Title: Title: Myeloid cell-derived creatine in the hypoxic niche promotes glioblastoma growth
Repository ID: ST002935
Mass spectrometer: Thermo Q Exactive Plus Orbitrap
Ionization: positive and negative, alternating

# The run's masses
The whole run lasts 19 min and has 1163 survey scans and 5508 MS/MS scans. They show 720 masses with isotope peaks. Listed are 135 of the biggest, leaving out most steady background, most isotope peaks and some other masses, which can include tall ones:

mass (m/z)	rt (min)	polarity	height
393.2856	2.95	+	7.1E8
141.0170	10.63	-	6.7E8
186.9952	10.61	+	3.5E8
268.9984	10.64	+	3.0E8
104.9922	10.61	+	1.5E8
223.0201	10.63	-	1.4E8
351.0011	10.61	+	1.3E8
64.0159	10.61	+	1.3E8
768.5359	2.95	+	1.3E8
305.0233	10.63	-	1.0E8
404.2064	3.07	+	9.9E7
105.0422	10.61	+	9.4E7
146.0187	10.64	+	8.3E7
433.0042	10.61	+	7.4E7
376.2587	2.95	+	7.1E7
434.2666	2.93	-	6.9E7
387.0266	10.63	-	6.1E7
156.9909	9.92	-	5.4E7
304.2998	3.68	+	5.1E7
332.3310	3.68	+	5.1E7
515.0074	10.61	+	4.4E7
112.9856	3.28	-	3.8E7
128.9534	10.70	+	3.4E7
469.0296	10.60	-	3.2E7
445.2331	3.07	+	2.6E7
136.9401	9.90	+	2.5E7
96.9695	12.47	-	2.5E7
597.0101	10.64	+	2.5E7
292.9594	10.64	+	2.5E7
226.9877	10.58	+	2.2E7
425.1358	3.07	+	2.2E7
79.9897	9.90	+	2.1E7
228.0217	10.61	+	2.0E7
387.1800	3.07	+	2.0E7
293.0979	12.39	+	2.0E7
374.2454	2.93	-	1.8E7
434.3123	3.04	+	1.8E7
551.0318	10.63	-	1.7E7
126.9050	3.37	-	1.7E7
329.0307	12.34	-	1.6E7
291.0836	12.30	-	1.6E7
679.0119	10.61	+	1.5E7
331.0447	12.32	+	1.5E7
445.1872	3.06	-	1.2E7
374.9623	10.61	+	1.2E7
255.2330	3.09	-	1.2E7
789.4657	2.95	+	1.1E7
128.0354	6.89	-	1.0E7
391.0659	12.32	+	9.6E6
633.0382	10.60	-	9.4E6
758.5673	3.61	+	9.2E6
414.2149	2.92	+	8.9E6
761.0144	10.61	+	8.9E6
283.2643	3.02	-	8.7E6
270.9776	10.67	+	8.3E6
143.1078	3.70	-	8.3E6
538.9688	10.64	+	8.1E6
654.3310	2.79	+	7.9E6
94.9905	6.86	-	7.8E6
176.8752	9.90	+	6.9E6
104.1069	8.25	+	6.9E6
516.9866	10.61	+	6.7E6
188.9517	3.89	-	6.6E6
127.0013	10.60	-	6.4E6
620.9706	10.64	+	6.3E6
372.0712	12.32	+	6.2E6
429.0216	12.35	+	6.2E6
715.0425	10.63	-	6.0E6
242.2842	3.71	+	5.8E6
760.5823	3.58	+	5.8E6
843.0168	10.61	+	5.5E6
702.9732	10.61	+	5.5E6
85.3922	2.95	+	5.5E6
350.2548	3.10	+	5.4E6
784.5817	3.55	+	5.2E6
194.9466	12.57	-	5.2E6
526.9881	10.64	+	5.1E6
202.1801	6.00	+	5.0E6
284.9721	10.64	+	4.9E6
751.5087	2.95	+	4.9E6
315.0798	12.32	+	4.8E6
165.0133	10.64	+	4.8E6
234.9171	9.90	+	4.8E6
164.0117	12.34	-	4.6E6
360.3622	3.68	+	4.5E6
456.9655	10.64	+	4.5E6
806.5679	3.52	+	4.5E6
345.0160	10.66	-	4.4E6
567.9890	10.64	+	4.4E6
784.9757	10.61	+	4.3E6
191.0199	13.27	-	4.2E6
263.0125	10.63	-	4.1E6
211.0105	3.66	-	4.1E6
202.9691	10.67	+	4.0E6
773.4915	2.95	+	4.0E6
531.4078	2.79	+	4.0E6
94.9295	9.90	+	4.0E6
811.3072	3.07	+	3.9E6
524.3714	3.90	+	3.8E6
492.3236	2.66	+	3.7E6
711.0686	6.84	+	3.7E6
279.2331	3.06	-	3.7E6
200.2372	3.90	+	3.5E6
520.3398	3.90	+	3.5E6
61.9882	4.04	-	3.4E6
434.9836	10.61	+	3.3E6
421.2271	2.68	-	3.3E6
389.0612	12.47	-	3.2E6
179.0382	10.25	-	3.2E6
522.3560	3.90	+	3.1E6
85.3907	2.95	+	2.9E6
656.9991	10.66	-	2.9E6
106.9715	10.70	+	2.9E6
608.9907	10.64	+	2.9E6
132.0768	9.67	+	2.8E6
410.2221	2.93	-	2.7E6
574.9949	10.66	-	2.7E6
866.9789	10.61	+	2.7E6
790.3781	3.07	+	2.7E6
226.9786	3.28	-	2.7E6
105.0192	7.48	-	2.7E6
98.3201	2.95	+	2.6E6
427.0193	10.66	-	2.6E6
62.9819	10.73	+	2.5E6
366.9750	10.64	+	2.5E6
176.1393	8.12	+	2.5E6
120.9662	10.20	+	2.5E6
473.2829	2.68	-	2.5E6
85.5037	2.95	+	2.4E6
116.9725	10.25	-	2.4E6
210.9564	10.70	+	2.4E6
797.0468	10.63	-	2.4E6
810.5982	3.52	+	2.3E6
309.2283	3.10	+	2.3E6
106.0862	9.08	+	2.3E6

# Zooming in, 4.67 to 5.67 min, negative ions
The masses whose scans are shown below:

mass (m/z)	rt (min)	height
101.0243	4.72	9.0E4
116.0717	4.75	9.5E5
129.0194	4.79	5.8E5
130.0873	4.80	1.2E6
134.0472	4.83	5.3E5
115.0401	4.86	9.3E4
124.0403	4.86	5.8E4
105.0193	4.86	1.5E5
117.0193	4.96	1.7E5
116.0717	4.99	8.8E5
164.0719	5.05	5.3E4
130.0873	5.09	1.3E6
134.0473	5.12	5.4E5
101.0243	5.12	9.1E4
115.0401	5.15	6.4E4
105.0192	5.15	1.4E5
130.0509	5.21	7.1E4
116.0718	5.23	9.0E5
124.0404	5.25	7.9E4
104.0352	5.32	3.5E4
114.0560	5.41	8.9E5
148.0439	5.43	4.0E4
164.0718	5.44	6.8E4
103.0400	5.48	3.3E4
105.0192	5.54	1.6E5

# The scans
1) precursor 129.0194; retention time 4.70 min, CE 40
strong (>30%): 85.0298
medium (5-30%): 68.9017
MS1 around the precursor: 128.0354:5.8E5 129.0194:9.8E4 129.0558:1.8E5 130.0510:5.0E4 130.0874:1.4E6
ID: Likely formula C5H6O4 ([M-H]-, ion C5H5O4-). A better scan would help confirm this. The spectrum may be mixed.
Possible structures for C5H6O4 [M-H]- (probability):
- Itaconic acid, C=C(CC(=O)O)C(=O)O: 10%
- 2-(4-oxooxetan-2-yl)acetic acid, O=C(O)CC1CC(=O)O1: 3%
- not listed: 87%
Peak assignments:
- 85.0298 C4H5O2- (loss of CO2)

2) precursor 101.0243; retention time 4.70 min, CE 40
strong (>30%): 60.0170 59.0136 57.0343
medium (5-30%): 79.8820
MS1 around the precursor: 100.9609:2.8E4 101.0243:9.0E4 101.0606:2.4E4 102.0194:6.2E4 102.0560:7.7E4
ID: Likely formula C4H6O3 ([M-H]-, ion C4H5O3-).
Possible structures for C4H6O3 [M-H]- (probability):
- 2-hydroxy-2-butenoic acid, CC=C(O)C(=O)O: 4%
- T-HCA, O=C(O)C=CCO: 4%
- 3-hydroxybut-2-enoic acid, CC(O)=CC(=O)O: 3%
- not listed: 89%
Peak assignments:
- 57.0343 C3H5O- (loss of CO2)
- 59.0136 C2H3O2- (loss of C2H2O)

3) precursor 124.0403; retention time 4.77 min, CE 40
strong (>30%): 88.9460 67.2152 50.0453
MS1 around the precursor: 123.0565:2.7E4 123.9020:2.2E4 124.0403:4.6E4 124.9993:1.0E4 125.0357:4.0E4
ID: Ion formula C6H6NO2-; adduct and structure open. A better scan would help confirm this. Much of the strong signal is not assigned to this ion.

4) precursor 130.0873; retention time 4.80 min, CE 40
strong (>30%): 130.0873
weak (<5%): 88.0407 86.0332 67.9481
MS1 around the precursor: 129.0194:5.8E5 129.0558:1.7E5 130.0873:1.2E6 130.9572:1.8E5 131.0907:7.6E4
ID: Ion formula C6H12NO2-; adduct and structure open.
Peak assignments:
- 88.0407 C3H6NO2- (loss of C3H6)
- 130.0873 C6H12NO2- precursor

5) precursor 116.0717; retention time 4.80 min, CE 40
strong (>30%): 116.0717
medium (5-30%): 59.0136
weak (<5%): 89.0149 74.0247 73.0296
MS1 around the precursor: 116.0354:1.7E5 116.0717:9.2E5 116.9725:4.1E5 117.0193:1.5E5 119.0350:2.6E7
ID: Ion formula C5H10NO2-; adduct and structure open.
Peak assignments:
- 59.0136 C2H3O2- (loss of C3H7N)
- 73.0296 C3H5O2- (loss of C2H5N)
- 74.0247 C2H4NO2- (loss of C3H6)
- 116.0717 C5H10NO2- precursor

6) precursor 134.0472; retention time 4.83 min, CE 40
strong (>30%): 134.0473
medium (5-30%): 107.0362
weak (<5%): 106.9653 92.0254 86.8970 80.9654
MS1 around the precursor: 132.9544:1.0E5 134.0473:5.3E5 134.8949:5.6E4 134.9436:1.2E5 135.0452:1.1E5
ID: Ion formula C5H4N5-; adduct and structure open.
Peak assignments:
- 92.0254 C4H2N3- (loss of CH2N2)
- 107.0362 C4H3N4- (loss of HCN)
- 134.0473 C5H4N5- precursor

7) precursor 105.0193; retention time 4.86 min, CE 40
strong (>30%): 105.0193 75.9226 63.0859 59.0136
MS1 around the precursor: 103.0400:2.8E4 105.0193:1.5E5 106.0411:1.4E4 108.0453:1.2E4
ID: Ion formula C3H5O4-; adduct and structure open.
Peak assignments:
- 59.0136 C2H3O2- (loss of CH2O2)
- 105.0193 C3H5O4- precursor

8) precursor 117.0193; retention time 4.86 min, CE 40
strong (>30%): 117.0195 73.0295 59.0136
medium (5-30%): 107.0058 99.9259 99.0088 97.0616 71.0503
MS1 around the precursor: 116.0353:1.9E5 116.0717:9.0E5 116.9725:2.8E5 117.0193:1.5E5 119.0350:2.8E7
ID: Ion formula C4H5O4-; adduct and structure open.
Peak assignments:
- 59.0136 C2H3O2- (loss of C2H2O2)
- 73.0295 C3H5O2- (loss of CO2)
- 99.0088 C4H3O3- (loss of H2O)
- 117.0195 C4H5O4- precursor

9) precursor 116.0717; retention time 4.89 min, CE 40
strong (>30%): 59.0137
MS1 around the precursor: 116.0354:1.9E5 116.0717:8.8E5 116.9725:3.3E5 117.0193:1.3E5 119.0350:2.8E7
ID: Ion formula C5H10NO2-; adduct and structure open.
Peak assignments:
- 59.0137 C2H3O2- (loss of C3H7N)

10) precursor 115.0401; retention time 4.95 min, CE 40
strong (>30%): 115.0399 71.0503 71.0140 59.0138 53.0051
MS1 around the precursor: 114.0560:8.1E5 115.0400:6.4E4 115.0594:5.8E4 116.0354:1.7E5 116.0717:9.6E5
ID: Likely formula C5H8O3 ([M-H]-, ion C5H7O3-).
Possible structures for C5H8O3 [M-H]- (probability):
- 5-oxopentanoate, O=CCCCC(=O)O: 15%
- 4-methyloxetane-2-carboxylic acid, CC1CC(C(=O)O)O1: 12%
- 4-(1-hydroxyethyl)oxetan-2-one, CC(O)C1CC(=O)O1: 5%
- not listed: 68%
Peak assignments:
- 59.0138 C2H3O2- (loss of C3H4O)
- 71.0140 C3H3O2- (loss of C2H4O)
- 71.0503 C4H7O- (loss of CO2)
- 115.0399 C5H7O3- precursor

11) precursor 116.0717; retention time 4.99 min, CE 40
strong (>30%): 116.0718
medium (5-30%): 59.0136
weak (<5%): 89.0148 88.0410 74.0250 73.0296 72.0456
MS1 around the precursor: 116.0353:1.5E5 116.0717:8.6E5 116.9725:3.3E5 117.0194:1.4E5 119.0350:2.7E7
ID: Ion formula C5H10NO2-; adduct and structure open.
Peak assignments:
- 59.0136 C2H3O2- (loss of C3H7N)
- 72.0456 C3H6NO- (loss of C2H4O)
- 73.0296 C3H5O2- (loss of C2H5N)
- 74.0250 C2H4NO2- (loss of C3H6)
- 88.0410 C3H6NO2- (loss of C2H4)
- 116.0718 C5H10NO2- precursor

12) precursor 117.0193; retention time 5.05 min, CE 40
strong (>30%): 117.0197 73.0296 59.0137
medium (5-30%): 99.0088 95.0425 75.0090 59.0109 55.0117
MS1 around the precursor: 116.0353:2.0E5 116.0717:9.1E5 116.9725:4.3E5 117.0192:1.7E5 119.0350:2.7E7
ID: Ion formula C4H5O4-; adduct and structure open.
Peak assignments:
- 59.0137 C2H3O2- (loss of C2H2O2)
- 73.0296 C3H5O2- (loss of CO2)
- 75.0090 C2H3O3- (loss of C2H2O)
- 99.0088 C4H3O3- (loss of H2O)
- 117.0197 C4H5O4- precursor

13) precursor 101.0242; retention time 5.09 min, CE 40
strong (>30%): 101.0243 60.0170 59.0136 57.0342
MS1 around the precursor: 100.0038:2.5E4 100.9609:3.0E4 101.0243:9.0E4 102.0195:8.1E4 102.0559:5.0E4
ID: Likely formula C4H6O3 ([M-H]-, ion C4H5O3-).
Possible structures for C4H6O3 [M-H]- (probability):
- 2-hydroxy-2-butenoic acid, CC=C(O)C(=O)O: 4%
- T-HCA, O=C(O)C=CCO: 4%
- 3-hydroxybut-2-enoic acid, CC(O)=CC(=O)O: 3%
- not listed: 89%
Peak assignments:
- 57.0342 C3H5O- (loss of CO2)
- 59.0136 C2H3O2- (loss of C2H2O)
- 101.0243 C4H5O3- precursor

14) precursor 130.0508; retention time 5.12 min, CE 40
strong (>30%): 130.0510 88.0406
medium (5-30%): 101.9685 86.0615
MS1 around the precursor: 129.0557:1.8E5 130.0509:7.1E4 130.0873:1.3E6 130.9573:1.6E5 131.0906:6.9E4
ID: Likely formula C5H9NO3 ([M-H]-, ion C5H8NO3-).
Possible structures for C5H9NO3 [M-H]- (probability):
- N-acetylalanine, CC(=O)NC(C)C(=O)O: 36%
- 2-(1-hydroxyethenylamino)propanoic acid, C=C(O)NC(C)C(=O)O: 10%
- N-Acetyl-beta-alanine, CC(=O)NCCC(=O)O: 9%
- 2-[acetyl(methyl)amino]acetic acid, CC(=O)N(C)CC(=O)O: 8%
- not listed: 37%
Peak assignments:
- 86.0615 C4H8NO- (loss of CO2)
- 88.0406 C3H6NO2- (loss of C2H2O)
- 130.0510 C5H8NO3- precursor

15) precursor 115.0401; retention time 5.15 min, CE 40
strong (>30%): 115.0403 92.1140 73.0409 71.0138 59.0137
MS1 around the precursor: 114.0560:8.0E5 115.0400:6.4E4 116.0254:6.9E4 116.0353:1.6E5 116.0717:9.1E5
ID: Likely formula C5H8O3 ([M-H]-, ion C5H7O3-).
Possible structures for C5H8O3 [M-H]- (probability):
- Hydroxyethyl acrylate, C=CC(=O)OCCO: 18%
- 4-hydroxy-2-oxopentanal, CC(O)CC(=O)C=O (in silico): 10%
- 2,3-dimethyloxirane-2-carboxylic acid, CC1OC1(C)C(=O)O: 3%
- not listed: 69%
Peak assignments:
- 59.0137 C2H3O2- (loss of C3H4O)
- 71.0138 C3H3O2- (loss of C2H4O)
- 115.0403 C5H7O3- precursor

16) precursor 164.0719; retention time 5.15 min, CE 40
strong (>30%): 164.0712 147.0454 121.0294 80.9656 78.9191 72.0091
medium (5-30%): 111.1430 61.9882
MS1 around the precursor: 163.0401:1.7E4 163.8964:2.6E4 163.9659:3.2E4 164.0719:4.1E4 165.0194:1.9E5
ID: Ion formula C9H10NO2-; adduct and structure open.
Peak assignments:
- 72.0091 C2H2NO2- (loss of C7H8)
- 121.0294 C7H5O2- (loss of C2H5N)
- 147.0454 C9H7O2- (loss of NH3)
- 164.0712 C9H10NO2- precursor

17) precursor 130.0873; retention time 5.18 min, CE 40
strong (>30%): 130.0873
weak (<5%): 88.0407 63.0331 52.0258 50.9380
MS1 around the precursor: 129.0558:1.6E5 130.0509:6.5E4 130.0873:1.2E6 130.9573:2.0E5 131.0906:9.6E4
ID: Ion formula C6H12NO2-; adduct and structure open.
Peak assignments:
- 88.0407 C3H6NO2- (loss of C3H6)
- 130.0873 C6H12NO2- precursor

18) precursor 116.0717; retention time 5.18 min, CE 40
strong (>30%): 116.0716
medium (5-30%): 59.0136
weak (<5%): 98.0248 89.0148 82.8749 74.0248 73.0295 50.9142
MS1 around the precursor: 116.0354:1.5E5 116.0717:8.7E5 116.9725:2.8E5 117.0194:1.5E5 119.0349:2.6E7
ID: Ion formula C5H10NO2-; adduct and structure open.
Peak assignments:
- 59.0136 C2H3O2- (loss of C3H7N)
- 73.0295 C3H5O2- (loss of C2H5N)
- 74.0248 C2H4NO2- (loss of C3H6)
- 116.0716 C5H10NO2- precursor

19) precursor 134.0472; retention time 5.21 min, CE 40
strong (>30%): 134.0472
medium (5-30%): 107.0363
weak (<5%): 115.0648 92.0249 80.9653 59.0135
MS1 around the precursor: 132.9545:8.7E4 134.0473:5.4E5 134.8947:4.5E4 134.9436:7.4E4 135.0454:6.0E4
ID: Ion formula C5H4N5-; adduct and structure open.
Peak assignments:
- 92.0249 C4H2N3- (loss of CH2N2)
- 107.0363 C4H3N4- (loss of HCN)
- 134.0472 C5H4N5- precursor

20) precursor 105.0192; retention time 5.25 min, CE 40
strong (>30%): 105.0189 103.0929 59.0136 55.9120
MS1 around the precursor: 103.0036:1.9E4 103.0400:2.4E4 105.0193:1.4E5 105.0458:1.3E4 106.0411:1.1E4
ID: Ion formula C3H5O4-; adduct and structure open.
Peak assignments:
- 59.0136 C2H3O2- (loss of CH2O2)
- 105.0189 C3H5O4- precursor

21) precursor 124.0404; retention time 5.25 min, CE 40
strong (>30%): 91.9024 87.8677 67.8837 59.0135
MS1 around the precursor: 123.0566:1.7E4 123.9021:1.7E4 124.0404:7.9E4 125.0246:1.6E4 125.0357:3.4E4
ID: Likely formula C6H7NO2 ([M-H]-, ion C6H6NO2-). Much of the strong signal is not assigned to this ion.

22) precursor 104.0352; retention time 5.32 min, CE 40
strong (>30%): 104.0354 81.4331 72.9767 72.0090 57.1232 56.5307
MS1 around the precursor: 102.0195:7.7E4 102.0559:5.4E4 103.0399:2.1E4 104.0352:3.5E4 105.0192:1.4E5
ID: Ion formula C3H6NO3-; adduct and structure open. A better scan would help confirm this. Much of the strong signal is not assigned to this ion.

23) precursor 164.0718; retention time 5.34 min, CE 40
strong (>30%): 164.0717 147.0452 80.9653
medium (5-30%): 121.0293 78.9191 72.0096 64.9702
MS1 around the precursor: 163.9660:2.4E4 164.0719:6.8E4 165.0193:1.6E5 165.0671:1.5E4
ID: Likely Phenylalanine, NC(Cc1ccccc1)C(=O)O or a close isomer (C9H11NO2, [M-H]-).
Possible structures for C9H11NO2 [M-H]- (probability):
- Phenylalanine, NC(Cc1ccccc1)C(=O)O: 45%
- not listed: 55%
Peak assignments:
- 72.0096 C2H2NO2- (loss of C7H8)
- 121.0293 C7H5O2- (loss of C2H5N)
- 147.0452 C9H7O2- (loss of NH3)
- 164.0717 C9H10NO2- precursor

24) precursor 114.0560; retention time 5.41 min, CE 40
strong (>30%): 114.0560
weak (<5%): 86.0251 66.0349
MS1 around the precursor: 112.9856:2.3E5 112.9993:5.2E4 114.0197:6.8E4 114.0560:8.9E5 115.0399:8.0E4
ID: Proline, O=C(O)C1CCCN1 or a close isomer (C5H9NO2, [M-H]-). Likely class: Carboxylic acids and derivatives.
Possible structures for C5H9NO2 [M-H]- (probability):
- Proline, O=C(O)C1CCCN1: 48%
- not listed: 52%
Peak assignments:
- 66.0349 C4H4N- (loss of CH4O2)
- 86.0251 C3H4NO2- (loss of C2H4)
- 114.0560 C5H8NO2- precursor

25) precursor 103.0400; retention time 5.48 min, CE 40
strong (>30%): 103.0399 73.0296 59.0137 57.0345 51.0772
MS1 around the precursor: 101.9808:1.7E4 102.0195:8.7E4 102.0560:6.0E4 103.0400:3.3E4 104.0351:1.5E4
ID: Ion formula C4H7O3-; adduct and structure open.
Peak assignments:
- 57.0345 C3H5O- (loss of CH2O2)
- 59.0137 C2H3O2- (loss of C2H4O)
- 73.0296 C3H5O2- (loss of CH2O)
- 103.0399 C4H7O3- precursor

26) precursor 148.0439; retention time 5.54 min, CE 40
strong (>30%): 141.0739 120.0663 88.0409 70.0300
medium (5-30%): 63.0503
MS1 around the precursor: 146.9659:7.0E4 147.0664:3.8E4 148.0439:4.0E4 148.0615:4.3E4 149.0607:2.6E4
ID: Ion formula C5H10NO2S-; adduct and structure open. A better scan would help confirm this. Much of the strong signal is not assigned to this ion. The spectrum may be mixed.

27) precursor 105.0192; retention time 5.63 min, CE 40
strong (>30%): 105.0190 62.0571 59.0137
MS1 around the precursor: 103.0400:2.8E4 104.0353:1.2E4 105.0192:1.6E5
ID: Tentative composition C3H5O4-.
Peak assignments:
- 59.0137 C2H3O2- (loss of CH2O2)
- 105.0190 C3H5O4- precursor

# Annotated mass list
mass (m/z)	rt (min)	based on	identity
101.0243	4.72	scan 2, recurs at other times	probably C4H6O3 [M-H]- (perhaps background, or a peak's tail)
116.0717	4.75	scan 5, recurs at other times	C5H10NO2- (perhaps background, or a peak's tail)
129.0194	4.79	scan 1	probably C5H6O4 [M-H]- (the spectrum may be mixed)
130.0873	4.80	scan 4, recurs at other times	C6H12NO2- (perhaps background, or a peak's tail)
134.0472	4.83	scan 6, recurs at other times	C5H4N5- (perhaps background, or a peak's tail)
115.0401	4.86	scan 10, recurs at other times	probably C5H8O3 [M-H]- (perhaps background, or a peak's tail)
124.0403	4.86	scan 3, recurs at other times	probably C6H6NO2- (the spectrum may be mixed) (perhaps background, or a peak's tail)
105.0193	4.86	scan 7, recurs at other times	C3H5O4- (perhaps background, or a peak's tail)
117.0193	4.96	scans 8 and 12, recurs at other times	C4H5O4- (perhaps background, or a peak's tail)
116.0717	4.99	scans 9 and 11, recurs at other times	C5H10NO2- (perhaps background, or a peak's tail)
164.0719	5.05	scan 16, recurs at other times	C9H10NO2- (perhaps background, or a peak's tail)
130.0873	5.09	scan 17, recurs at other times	C6H12NO2- (perhaps background, or a peak's tail)
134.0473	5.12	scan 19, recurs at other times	C5H4N5- (perhaps background, or a peak's tail)
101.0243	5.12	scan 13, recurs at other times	probably C4H6O3 [M-H]- (perhaps background, or a peak's tail)
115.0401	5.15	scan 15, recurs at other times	probably C5H8O3 [M-H]- (perhaps background, or a peak's tail)
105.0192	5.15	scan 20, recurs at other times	C3H5O4- (perhaps background, or a peak's tail)
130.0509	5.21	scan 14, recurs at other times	probably C5H9NO3 [M-H]- (perhaps background, or a peak's tail)
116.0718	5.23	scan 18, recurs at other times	C5H10NO2- (perhaps background, or a peak's tail)
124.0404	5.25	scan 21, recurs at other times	probably C6H7NO2 [M-H]- (the spectrum may be mixed) (perhaps background, or a peak's tail)
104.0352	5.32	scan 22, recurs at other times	probably C3H6NO3- (the spectrum may be mixed) (perhaps background, or a peak's tail)
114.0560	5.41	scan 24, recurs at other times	Proline or an isomer, C5H9NO2 [M-H]- (perhaps background, or a peak's tail)
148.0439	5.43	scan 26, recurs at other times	probably C5H10NO2S- (the spectrum may be mixed) (perhaps background, or a peak's tail)
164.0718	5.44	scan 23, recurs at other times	likely Phenylalanine or an isomer, C9H11NO2 [M-H]- (perhaps background, or a peak's tail)
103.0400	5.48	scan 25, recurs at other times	C4H7O3- (perhaps background, or a peak's tail)
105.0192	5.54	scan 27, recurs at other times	tentatively C3H5O4- (perhaps background, or a peak's tail)